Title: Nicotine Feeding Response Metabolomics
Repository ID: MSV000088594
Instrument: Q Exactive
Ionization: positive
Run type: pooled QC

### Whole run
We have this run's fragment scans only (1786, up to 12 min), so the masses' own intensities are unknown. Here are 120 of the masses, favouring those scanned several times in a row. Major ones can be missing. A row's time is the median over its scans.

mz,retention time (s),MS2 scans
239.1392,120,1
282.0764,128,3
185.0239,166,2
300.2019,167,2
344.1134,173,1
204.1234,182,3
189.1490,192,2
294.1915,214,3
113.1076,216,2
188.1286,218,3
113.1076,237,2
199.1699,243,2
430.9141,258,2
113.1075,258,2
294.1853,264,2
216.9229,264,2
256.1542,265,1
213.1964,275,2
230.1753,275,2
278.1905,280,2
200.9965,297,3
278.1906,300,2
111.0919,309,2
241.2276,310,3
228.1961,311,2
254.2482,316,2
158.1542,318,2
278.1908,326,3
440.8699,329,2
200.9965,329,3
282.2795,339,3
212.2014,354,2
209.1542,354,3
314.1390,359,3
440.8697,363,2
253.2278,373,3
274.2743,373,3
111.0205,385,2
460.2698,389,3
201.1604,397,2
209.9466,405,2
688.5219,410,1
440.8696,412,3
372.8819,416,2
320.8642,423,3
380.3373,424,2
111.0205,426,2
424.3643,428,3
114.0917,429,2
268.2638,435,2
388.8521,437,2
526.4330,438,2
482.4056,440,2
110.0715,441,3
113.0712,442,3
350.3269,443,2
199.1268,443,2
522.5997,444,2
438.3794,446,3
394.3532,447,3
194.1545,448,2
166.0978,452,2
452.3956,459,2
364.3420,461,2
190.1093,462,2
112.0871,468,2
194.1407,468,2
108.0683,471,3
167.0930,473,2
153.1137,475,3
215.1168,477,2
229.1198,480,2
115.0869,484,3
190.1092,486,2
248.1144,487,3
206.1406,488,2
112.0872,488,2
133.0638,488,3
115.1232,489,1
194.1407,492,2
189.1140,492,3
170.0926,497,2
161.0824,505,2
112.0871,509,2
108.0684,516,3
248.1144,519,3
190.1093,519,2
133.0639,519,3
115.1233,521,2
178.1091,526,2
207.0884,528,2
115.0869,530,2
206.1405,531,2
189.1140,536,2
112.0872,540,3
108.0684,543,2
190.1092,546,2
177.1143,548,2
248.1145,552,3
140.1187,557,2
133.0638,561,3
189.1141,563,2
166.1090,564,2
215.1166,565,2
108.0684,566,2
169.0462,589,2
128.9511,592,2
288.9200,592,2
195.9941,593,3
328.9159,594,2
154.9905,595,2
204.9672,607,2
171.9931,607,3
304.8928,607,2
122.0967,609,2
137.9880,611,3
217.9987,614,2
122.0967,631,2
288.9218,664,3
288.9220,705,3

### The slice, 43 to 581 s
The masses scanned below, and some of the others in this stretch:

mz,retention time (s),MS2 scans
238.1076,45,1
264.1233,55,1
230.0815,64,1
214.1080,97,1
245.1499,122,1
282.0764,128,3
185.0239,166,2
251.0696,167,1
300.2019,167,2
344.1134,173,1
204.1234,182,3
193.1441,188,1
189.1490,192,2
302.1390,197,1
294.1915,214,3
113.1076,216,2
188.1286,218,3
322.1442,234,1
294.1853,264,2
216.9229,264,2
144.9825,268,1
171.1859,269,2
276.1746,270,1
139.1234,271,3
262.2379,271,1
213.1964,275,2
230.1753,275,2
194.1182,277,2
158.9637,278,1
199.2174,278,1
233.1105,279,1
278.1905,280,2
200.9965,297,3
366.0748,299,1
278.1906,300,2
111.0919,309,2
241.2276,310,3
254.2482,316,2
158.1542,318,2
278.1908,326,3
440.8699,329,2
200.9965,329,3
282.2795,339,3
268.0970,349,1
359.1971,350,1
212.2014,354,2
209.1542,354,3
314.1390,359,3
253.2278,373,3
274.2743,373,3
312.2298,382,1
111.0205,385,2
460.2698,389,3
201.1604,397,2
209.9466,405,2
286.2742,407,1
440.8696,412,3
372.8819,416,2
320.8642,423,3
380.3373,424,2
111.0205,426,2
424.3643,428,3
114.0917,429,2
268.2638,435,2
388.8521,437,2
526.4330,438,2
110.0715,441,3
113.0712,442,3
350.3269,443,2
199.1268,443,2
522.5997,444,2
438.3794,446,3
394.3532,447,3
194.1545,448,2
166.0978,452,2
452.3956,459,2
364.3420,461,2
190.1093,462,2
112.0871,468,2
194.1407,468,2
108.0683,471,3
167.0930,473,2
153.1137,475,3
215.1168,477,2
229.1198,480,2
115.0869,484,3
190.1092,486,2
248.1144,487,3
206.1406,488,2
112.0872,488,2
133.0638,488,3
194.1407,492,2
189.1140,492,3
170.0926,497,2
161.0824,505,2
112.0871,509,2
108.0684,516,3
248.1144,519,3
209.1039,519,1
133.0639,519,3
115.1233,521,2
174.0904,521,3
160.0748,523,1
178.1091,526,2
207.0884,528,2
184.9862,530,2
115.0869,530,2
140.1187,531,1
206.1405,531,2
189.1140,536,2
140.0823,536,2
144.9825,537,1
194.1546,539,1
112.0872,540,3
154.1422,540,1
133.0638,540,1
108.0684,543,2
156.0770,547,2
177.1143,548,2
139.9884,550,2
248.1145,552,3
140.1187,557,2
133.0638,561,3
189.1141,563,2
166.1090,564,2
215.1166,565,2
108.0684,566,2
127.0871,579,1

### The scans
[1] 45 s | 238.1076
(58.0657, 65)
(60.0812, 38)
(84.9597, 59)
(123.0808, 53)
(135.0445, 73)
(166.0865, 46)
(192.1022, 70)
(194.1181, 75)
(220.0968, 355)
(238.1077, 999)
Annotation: Composition C12H16NO4+; not identified further. (p = 0.98).
Assigned peaks: 238.1077: C12H16NO4+ precursor | 220.0968: C12H14NO3+ | 194.1181: C11H16NO2+ | 192.1022: C11H14NO2+ | 166.0865: C9H12NO2+ | 135.0445: C8H7O2+ | 123.0808: C8H11O+ | 60.0812: C3H10N+ | 58.0657: C3H8N+

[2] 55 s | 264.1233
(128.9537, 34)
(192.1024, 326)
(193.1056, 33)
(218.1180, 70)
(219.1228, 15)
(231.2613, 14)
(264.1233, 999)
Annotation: Composition C14H18NO4+; not identified further. (p = 0.99).
Assigned peaks: 264.1233: C14H18NO4+ precursor | 218.1180: C13H16NO2+ | 192.1024: C11H14NO2+

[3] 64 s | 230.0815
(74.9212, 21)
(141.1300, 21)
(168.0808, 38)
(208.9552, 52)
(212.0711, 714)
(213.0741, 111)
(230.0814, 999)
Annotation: Likely formula C13H11NO3 ([M+H]+, ion C13H12NO3+). (p = 0.97).
Assigned peaks: 230.0814: C13H12NO3+ precursor | 212.0711: C13H10NO2+ | 168.0808: C12H10N+

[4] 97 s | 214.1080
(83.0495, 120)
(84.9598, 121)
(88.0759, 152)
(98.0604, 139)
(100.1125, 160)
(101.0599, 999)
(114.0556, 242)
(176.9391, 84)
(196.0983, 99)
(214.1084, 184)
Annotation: Likely formula C10H15NO4 ([M+H]+, ion C10H16NO4+). (p = 0.86).
Assigned peaks: 214.1084: C10H16NO4+ precursor | 196.0983: C10H14NO3+ | 114.0556: C5H8NO2+ | 101.0599: C5H9O2+ | 100.1125: C6H14N+ | 98.0604: C5H8NO+ | 88.0759: C4H10NO+ | 83.0495: C5H7O+

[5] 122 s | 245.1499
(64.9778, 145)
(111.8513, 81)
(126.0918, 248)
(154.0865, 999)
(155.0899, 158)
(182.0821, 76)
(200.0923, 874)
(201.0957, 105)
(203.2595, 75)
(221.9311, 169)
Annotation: Composition C11H21N2O4+; not identified further. (p = 0.99).
Assigned peaks: 200.0923: C9H14NO4+ | 182.0821: C9H12NO3+ | 154.0865: C8H12NO2+ | 126.0918: C7H12NO+

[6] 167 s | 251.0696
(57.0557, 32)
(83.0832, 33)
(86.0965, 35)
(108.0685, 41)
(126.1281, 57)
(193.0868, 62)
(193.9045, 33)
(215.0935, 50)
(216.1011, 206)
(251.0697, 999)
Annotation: Tentative composition C11H12ClN4O+. (p = 0.52).
Assigned peaks: 251.0697: C11H12ClN4O+ precursor | 216.1011: C11H12N4O+• | 215.0935: C11H11N4O+ | 108.0685: C6H8N2+•

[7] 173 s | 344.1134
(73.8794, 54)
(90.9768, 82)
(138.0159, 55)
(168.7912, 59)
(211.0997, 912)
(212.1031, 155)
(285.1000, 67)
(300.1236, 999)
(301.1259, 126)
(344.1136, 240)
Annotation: Formula candidates: C18H18NO6+ 0.67. Top candidate: [M+H]+ of C18H17NO6. Losses from the precursor: CO2 to 300.1236.

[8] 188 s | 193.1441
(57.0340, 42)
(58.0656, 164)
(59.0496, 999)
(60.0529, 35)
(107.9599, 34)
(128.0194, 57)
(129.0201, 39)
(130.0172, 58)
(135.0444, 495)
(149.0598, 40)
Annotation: Tentative composition C9H21O4+. The call may need more than this one scan. (p = 0.79).
Possible structures for C9H20O4 [M+H]+ (probability): 0.25 2-[2-(2-hydroxypropoxy)propoxy]propan-1-ol, CC(O)COC(C)COC(C)CO | 0.20 3-[3-(3-hydroxypropoxy)propoxy]propan-1-ol, OCCCOCCCOCCCO | 0.03 1-[2-(2-hydroxypropoxy)propoxy]propan-2-ol, CC(O)COCC(C)OCC(C)O | 0.52 something else
Assigned peaks: 59.0496: C3H7O+ | 57.0340: C3H5O+

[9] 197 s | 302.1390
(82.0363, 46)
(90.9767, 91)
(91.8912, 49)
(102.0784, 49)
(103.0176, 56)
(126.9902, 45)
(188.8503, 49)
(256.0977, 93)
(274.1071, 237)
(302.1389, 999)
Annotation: Likely formula C17H19NO4 ([M+H]+, ion C17H20NO4+).

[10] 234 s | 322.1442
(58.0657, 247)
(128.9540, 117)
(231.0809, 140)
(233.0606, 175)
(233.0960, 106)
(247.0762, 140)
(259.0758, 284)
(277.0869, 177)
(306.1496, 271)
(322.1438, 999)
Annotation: Likely formula C20H19NO3 ([M+H]+, ion C20H20NO3+).

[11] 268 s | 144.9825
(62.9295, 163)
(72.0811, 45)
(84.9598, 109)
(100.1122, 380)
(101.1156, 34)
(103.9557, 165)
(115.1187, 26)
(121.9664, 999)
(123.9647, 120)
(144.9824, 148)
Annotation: Reads as inorganic or metal-containing ion. (p = 0.80)

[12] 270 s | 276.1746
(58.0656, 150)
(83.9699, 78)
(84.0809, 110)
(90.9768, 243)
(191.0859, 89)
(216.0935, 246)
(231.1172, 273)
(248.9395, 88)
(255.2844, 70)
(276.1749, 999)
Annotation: Likely formula C20H21N ([M+H]+, ion C20H22N+).

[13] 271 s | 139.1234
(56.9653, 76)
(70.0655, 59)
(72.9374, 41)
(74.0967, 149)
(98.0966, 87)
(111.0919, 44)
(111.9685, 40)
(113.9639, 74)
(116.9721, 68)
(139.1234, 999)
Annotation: Tentative composition C8H15N2+. The call may need more than this one scan.

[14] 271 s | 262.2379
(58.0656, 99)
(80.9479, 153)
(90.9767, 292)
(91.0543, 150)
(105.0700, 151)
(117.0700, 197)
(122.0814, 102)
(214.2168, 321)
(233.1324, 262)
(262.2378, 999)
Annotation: Composition C14H32NO3+; not identified further. A better scan would help confirm this.

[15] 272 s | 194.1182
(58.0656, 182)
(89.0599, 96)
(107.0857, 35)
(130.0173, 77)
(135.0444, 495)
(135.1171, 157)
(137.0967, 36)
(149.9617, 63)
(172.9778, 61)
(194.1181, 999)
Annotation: Tentative composition C11H16NO2+. (p = 0.66).
Possible structures for C11H16NO2 [M]+ (probability): 0.46 (3-carboxyphenyl)methyl-trimethylazanium, C[N+](C)(C)Cc1cccc(C(=O)O)c1 | 0.05 (4-carboxyphenyl)methyl-trimethylazanium, C[N+](C)(C)Cc1ccc(C(=O)O)cc1 | 0.49 something else
Assigned peaks: 194.1181: C11H16NO2+ precursor | 137.0967: C9H13O+ | 135.1171: C10H15+ | 135.0444: C8H7O2+ | 107.0857: C8H11+ | 58.0656: C3H8N+

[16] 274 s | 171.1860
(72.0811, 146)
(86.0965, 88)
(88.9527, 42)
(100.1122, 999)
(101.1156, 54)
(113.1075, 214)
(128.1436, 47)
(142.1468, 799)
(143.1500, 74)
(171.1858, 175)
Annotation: Likely formula C10H22N2 ([M+H]+, ion C10H23N2+). (p = 0.89).
Possible structures for C10H22N2 [M+H]+ (probability): 0.16 N,N,N',N'-tetraethylethene-1,2-diamine, CCN(C=CN(CC)CC)CC | 0.84 something else
Assigned peaks: 171.1858: C10H23N2+ precursor | 128.1436: C8H18N+ | 113.1075: C6H13N2+ | 100.1122: C6H14N+ | 86.0965: C5H12N+ | 72.0811: C4H10N+

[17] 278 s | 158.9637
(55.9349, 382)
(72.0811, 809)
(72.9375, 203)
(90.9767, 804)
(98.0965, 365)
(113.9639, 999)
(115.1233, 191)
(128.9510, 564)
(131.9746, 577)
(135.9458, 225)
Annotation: Not annotated.

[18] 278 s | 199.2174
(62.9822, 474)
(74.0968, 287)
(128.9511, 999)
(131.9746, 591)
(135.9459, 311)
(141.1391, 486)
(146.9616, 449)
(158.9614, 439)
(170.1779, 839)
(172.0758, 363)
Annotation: Tentative composition C12H27N2+. A better scan would help confirm this. Much of the strong signal is not assigned to this ion.

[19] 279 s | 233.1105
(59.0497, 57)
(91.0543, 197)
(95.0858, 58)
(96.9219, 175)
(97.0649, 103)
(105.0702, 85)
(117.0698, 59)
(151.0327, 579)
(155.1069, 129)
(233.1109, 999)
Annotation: Likely formula C13H16N2S ([M+H]+, ion C13H17N2S+). A better scan would help confirm this. (p = 0.85).
Assigned peaks: 233.1109: C13H17N2S+ precursor | 151.0327: C7H7N2S+ | 117.0698: C9H9+ | 105.0702: C8H9+ | 95.0858: C7H11+ | 91.0543: C7H7+

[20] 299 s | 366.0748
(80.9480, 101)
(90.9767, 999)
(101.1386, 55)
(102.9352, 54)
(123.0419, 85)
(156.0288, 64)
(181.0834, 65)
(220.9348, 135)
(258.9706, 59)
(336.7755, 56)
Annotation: Reads as inorganic or metal-containing ion. (p = 0.65)

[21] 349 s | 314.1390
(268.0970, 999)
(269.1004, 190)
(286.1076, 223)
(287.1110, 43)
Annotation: C18H19NO4, seen as [M+H]+; assigned to Coumarin 314, CCOC(=O)c1cc2cc3c4c(c2oc1=O)CCCN4CCC3. (p = 0.94). Class: Coumarins and derivatives.
Possible structures for C18H19NO4 [M+H]+ (probability): 0.94 Coumarin 314, CCOC(=O)c1cc2cc3c4c(c2oc1=O)CCCN4CCC3 | 0.06 something else
Assigned peaks: 286.1076: C16H16NO4+ | 268.0970: C16H14NO3+

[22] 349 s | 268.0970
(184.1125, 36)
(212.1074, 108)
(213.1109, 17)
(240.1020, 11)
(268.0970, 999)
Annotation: Composition C16H14NO3+; not identified further. (p = 0.99). Class: Coumarins and derivatives.
Assigned peaks: 268.0970: C16H14NO3+ precursor | 240.1020: C15H14NO2+ | 212.1074: C14H14NO+ | 184.1125: C13H14N+

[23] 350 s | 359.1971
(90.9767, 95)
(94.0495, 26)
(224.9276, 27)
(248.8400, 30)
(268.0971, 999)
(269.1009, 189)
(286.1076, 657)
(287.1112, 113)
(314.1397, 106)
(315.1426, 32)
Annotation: Tentative composition C20H27N2O4+. Much of the strong signal is not assigned to this ion.

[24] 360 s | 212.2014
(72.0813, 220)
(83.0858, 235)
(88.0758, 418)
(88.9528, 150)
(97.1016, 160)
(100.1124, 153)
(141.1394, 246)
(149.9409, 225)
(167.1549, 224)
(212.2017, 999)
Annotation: Likely formula C13H25NO ([M+H]+, ion C13H26NO+). (p = 0.76).
Assigned peaks: 212.2017: C13H26NO+ precursor | 100.1124: C6H14N+ | 97.1016: C7H13+ | 88.0758: C4H10NO+ | 83.0858: C6H11+ | 72.0813: C4H10N+

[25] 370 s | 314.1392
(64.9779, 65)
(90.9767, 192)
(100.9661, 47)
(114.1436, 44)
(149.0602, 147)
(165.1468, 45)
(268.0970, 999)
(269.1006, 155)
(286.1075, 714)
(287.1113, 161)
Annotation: Tentative composition C18H20NO4+. This ion alone may not settle the call. (p = 0.82).
Assigned peaks: 286.1075: C16H16NO4+ | 268.0970: C16H14NO3+ | 149.0602: C9H9O2+

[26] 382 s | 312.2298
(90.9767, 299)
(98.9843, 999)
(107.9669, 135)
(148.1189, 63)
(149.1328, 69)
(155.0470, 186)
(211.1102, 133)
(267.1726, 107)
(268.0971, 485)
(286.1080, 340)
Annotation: Composition C16H35KNO2+; not identified further. This ion alone may not settle the call. (p = 0.93).
Assigned peaks: 267.1726: C14H28KO2+ | 211.1102: C10H20KO2+ | 155.0470: C6H12KO2+ | 149.1328: C11H17+ | 98.9843: C2H4KO2+

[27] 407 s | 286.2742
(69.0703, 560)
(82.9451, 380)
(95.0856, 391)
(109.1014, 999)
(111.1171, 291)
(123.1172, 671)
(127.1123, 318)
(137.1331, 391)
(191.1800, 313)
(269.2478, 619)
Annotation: Likely formula C17H32O2 ([M+NH4]+, ion C17H36NO2+). (p = 0.94).
Assigned peaks: 269.2478: C17H33O2+ | 191.1800: C14H23+ | 137.1331: C10H17+ | 127.1123: C8H15O+ | 123.1172: C9H15+ | 111.1171: C8H15+ | 109.1014: C8H13+ | 95.0856: C7H11+ | 69.0703: C5H9+

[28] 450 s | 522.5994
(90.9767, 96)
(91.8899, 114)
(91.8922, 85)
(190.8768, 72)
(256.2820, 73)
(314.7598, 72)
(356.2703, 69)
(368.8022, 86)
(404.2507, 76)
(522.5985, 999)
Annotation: Tentative composition C36H76N+. A better scan would help confirm this.

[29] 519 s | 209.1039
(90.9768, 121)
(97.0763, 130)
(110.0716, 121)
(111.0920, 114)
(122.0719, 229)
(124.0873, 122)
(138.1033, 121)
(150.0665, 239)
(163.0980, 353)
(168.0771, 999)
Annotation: Tentative composition C9H13N4O2+. (p = 0.88).
Assigned peaks: 168.0771: C7H10N3O2+ | 163.0980: C8H11N4+ | 150.0665: C7H8N3O+ | 138.1033: C7H12N3+ | 124.0873: C6H10N3+ | 122.0719: C6H8N3+ | 111.0920: C6H11N2+ | 110.0716: C5H8N3+ | 97.0763: C5H9N2+

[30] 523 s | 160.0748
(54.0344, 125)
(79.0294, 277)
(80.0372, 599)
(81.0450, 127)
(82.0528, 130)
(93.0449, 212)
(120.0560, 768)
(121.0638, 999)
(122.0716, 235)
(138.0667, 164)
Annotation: Fragments with one fitting formula: 93.0449 C5H5N2+, 54.0344 C3H4N+.

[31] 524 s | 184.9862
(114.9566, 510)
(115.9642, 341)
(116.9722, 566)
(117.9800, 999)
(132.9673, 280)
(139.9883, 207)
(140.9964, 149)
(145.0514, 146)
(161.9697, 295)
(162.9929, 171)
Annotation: Reads as inorganic or metal-containing ion. (p = 0.80)

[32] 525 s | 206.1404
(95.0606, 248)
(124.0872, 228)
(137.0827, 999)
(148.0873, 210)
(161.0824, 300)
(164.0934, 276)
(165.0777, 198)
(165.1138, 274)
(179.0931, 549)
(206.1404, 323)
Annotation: Tentative composition C10H16N5+. (p = 0.68).
Assigned peaks: 206.1404: C10H16N5+ precursor | 165.1138: C8H13N4+ | 164.0934: C7H10N5+ | 161.0824: C8H9N4+ | 148.0873: C8H10N3+ | 137.0827: C6H9N4+ | 124.0872: C6H10N3+ | 95.0606: C5H7N2+

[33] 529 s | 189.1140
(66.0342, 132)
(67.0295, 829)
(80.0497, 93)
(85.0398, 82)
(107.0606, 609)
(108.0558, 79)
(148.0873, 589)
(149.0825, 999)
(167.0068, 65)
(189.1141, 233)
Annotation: Tentative composition C10H13N4+. (p = 0.69).
Assigned peaks: 189.1141: C10H13N4+ precursor | 149.0825: C7H9N4+ | 148.0873: C8H10N3+ | 108.0558: C5H6N3+ | 107.0606: C6H7N2+ | 80.0497: C5H6N+ | 67.0295: C3H3N2+ | 66.0342: C4H4N+

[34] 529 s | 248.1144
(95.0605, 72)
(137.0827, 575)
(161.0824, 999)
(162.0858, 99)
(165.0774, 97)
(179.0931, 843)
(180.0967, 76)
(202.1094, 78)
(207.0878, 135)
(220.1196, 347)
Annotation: Tentative composition C11H14N5O2+. (p = 0.61).
Assigned peaks: 220.1196: C10H14N5O+ | 207.0878: C9H11N4O2+ | 202.1094: C10H12N5+ | 179.0931: C8H11N4O+ | 165.0774: C7H9N4O+ | 161.0824: C8H9N4+ | 137.0827: C6H9N4+ | 95.0605: C5H7N2+

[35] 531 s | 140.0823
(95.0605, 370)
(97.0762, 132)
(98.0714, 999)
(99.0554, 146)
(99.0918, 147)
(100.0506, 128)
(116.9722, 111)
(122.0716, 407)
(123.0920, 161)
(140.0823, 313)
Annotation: Likely formula C6H9N3O ([M+H]+, ion C6H10N3O+). (p = 0.84).
Assigned peaks: 140.0823: C6H10N3O+ precursor | 122.0716: C6H8N3+ | 100.0506: C3H6N3O+ | 99.0554: C4H7N2O+ | 98.0714: C4H8N3+ | 97.0762: C5H9N2+ | 95.0605: C5H7N2+

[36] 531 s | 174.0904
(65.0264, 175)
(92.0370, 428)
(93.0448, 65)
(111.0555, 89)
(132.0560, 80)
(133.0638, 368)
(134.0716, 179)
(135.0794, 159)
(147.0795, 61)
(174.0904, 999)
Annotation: Losses from the precursor: HCN to 147.0795.

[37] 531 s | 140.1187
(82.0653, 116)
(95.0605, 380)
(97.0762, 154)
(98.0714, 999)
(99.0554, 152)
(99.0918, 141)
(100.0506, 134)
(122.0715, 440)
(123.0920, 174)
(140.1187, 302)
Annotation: Likely formula C7H13N3 ([M+H]+, ion C7H14N3+). (p = 0.87).
Assigned peaks: 140.1187: C7H14N3+ precursor | 123.0920: C7H11N2+ | 99.0918: C5H11N2+ | 98.0714: C4H8N3+ | 97.0762: C5H9N2+ | 95.0605: C5H7N2+ | 82.0653: C5H8N+

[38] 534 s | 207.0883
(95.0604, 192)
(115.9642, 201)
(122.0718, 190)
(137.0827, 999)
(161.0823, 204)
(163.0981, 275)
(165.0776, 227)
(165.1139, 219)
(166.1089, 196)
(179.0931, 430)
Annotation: Likely formula C9H10N4O2 ([M+H]+, ion C9H11N4O2+). A better scan would help confirm this. (p = 0.77).
Assigned peaks: 179.0931: C8H11N4O+ | 165.0776: C7H9N4O+ | 163.0981: C8H11N4+ | 161.0823: C8H9N4+ | 137.0827: C6H9N4+ | 122.0718: C6H8N3+ | 95.0604: C5H7N2+

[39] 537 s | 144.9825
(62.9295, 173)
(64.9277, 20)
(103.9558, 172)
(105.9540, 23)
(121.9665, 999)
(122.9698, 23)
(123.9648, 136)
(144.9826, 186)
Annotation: Reads as inorganic or metal-containing ion. (p = 0.80)

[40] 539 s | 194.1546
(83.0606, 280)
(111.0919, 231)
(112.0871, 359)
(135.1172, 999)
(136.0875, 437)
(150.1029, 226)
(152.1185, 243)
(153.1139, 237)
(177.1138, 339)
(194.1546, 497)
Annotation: Tentative composition C12H20NO+. The call may need more than this one scan.

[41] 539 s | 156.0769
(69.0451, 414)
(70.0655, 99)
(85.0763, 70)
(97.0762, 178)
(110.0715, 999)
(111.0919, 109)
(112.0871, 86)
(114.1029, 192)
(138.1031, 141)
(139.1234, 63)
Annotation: [M+H]+ of C6H9N3O2; best candidate, uncertain: histidine, NC(Cc1c[nH]cn1)C(=O)O. (p = 0.63).
Possible structures for C6H9N3O2 [M+H]+ (probability): 0.63 histidine, NC(Cc1c[nH]cn1)C(=O)O | 0.37 something else
Assigned peaks: 112.0871: C5H10N3+ | 110.0715: C5H8N3+ | 97.0762: C5H9N2+ | 85.0763: C4H9N2+ | 70.0655: C4H8N+ | 69.0451: C3H5N2+

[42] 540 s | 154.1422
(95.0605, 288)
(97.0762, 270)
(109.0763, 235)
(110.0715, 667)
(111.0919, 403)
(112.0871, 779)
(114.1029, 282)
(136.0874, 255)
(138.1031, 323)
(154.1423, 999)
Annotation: Composition C9H17N2+; not identified further. What was isolated is the M+1 isotope of that ion. (p = 0.93)

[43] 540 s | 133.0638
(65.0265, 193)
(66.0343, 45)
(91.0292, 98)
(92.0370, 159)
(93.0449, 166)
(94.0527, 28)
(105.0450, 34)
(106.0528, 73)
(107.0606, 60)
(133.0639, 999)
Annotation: Losses from the precursor: HCN to 106.0528. Fragments with one fitting formula: 105.0450 C6H5N2+, 93.0449 C5H5N2+, 91.0292 C5H3N2+, 66.0343 C4H4N+.

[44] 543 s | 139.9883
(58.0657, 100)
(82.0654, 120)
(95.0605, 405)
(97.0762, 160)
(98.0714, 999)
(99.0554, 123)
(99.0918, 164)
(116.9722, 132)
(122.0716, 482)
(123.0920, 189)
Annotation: No confident match or formula.

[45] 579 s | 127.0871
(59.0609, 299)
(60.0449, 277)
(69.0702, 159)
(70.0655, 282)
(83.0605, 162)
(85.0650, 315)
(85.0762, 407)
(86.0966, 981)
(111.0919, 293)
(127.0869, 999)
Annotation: Likely formula C6H10N2O ([M+H]+, ion C6H11N2O+). (p = 0.81).
Assigned peaks: 127.0869: C6H11N2O+ precursor | 85.0762: C4H9N2+ | 85.0650: C5H9O+ | 83.0605: C4H7N2+ | 70.0655: C4H8N+ | 69.0702: C5H9+ | 60.0449: C2H6NO+ | 59.0609: C2H7N2+

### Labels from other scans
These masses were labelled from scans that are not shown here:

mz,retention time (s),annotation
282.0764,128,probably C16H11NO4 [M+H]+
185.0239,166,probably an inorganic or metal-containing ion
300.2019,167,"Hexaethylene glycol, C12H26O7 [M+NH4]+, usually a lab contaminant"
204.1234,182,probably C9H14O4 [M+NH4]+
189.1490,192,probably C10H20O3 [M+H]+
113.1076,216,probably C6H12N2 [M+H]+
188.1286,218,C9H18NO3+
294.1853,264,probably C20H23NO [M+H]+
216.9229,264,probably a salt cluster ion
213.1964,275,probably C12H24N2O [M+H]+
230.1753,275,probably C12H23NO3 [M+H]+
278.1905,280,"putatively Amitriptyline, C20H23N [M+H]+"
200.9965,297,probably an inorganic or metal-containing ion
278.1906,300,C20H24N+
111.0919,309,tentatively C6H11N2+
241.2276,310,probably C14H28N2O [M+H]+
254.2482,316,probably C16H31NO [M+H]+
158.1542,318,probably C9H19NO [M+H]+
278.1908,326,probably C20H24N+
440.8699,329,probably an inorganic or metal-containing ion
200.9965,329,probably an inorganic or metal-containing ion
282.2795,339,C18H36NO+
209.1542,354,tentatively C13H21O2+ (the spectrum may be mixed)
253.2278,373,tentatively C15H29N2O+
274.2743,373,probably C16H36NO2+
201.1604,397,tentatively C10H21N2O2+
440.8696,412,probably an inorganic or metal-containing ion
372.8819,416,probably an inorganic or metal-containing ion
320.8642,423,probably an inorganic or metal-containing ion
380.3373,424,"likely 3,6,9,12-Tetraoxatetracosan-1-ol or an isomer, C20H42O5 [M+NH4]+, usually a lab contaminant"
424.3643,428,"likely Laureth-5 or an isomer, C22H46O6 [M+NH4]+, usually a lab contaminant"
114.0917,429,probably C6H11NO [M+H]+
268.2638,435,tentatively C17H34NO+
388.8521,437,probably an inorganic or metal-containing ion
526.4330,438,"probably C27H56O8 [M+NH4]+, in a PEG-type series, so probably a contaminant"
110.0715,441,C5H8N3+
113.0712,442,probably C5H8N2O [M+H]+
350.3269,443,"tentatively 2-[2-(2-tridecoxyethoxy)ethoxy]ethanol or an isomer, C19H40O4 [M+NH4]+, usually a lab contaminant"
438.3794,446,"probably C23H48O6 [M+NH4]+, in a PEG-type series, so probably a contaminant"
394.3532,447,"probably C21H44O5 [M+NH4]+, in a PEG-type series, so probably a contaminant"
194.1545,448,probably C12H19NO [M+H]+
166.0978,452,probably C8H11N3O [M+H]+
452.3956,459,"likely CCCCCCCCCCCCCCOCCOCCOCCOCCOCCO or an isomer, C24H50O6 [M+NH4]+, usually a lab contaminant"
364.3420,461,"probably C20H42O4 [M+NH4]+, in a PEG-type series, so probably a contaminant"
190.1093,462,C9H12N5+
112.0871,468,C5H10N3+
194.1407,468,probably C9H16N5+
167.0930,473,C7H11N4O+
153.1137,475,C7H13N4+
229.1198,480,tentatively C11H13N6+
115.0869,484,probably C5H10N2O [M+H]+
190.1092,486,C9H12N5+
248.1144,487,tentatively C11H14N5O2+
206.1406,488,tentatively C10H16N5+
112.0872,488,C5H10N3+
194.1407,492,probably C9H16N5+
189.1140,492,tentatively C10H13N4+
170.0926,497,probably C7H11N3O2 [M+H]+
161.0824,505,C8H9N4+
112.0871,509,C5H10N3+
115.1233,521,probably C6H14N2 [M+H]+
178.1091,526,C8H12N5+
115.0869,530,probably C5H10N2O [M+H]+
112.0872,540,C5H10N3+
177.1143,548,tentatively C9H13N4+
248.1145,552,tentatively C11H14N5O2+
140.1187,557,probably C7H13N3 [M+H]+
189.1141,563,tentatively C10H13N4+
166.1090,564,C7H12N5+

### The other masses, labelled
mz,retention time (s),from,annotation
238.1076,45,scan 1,C12H16NO4+
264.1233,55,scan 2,C14H18NO4+
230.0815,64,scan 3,probably C13H11NO3 [M+H]+
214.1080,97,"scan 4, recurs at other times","probably C10H15NO4 [M+H]+ (perhaps background, or a peak's tail)"
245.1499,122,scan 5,C11H21N2O4+
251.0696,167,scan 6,tentatively C11H12ClN4O+
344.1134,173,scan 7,not assigned
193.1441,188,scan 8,tentatively C9H21O4+
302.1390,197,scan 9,probably C17H19NO4 [M+H]+
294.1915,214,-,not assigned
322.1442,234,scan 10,probably C20H19NO3 [M+H]+
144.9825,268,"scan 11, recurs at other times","probably an inorganic or metal-containing ion (perhaps background, or a peak's tail)"
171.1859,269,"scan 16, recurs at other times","probably C10H22N2 [M+H]+ (perhaps background, or a peak's tail)"
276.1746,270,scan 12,probably C20H21N [M+H]+
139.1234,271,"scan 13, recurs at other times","tentatively C8H15N2+ (perhaps background, or a peak's tail)"
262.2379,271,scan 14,probably C14H32NO3+
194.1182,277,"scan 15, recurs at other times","tentatively C11H16NO2+ (perhaps background, or a peak's tail)"
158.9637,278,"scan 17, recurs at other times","not assigned (perhaps background, or a peak's tail)"
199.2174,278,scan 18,tentatively C12H27N2+ (the spectrum may be mixed)
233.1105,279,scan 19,probably C13H16N2S [M+H]+
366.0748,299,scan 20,probably an inorganic or metal-containing ion
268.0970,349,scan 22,C16H14NO3+
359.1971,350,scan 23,tentatively C20H27N2O4+ (the spectrum may be mixed)
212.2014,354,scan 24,probably C13H25NO [M+H]+
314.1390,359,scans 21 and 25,"Coumarin 314, C18H19NO4 [M+H]+, usually a lab contaminant"
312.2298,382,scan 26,probably C16H35KNO2+
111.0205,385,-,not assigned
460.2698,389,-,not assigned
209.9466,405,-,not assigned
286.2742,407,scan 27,probably C17H32O2 [M+NH4]+
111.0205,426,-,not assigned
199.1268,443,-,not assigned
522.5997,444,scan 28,tentatively C36H76N+
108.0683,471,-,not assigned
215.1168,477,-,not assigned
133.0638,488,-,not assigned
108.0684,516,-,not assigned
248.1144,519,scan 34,tentatively C11H14N5O2+
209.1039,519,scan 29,tentatively C9H13N4O2+
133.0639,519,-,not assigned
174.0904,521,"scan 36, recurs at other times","not assigned (perhaps background, or a peak's tail)"
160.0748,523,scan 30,not assigned
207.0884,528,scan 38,probably C9H10N4O2 [M+H]+
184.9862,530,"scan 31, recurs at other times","probably an inorganic or metal-containing ion (perhaps background, or a peak's tail)"
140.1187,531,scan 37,probably C7H13N3 [M+H]+
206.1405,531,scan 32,tentatively C10H16N5+
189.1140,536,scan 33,tentatively C10H13N4+
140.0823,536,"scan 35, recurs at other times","probably C6H9N3O [M+H]+ (perhaps background, or a peak's tail)"
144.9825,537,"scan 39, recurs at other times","probably an inorganic or metal-containing ion (perhaps background, or a peak's tail)"
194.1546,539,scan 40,tentatively C12H20NO+
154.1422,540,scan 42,perhaps an isotope peak of C9H17N2+
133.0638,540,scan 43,not assigned
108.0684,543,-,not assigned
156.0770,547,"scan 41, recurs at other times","tentatively histidine, C6H9N3O2 [M+H]+ (perhaps background, or a peak's tail)"
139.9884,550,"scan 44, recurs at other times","not assigned (perhaps background, or a peak's tail)"
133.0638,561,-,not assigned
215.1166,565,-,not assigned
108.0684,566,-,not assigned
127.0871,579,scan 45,probably C6H10N2O [M+H]+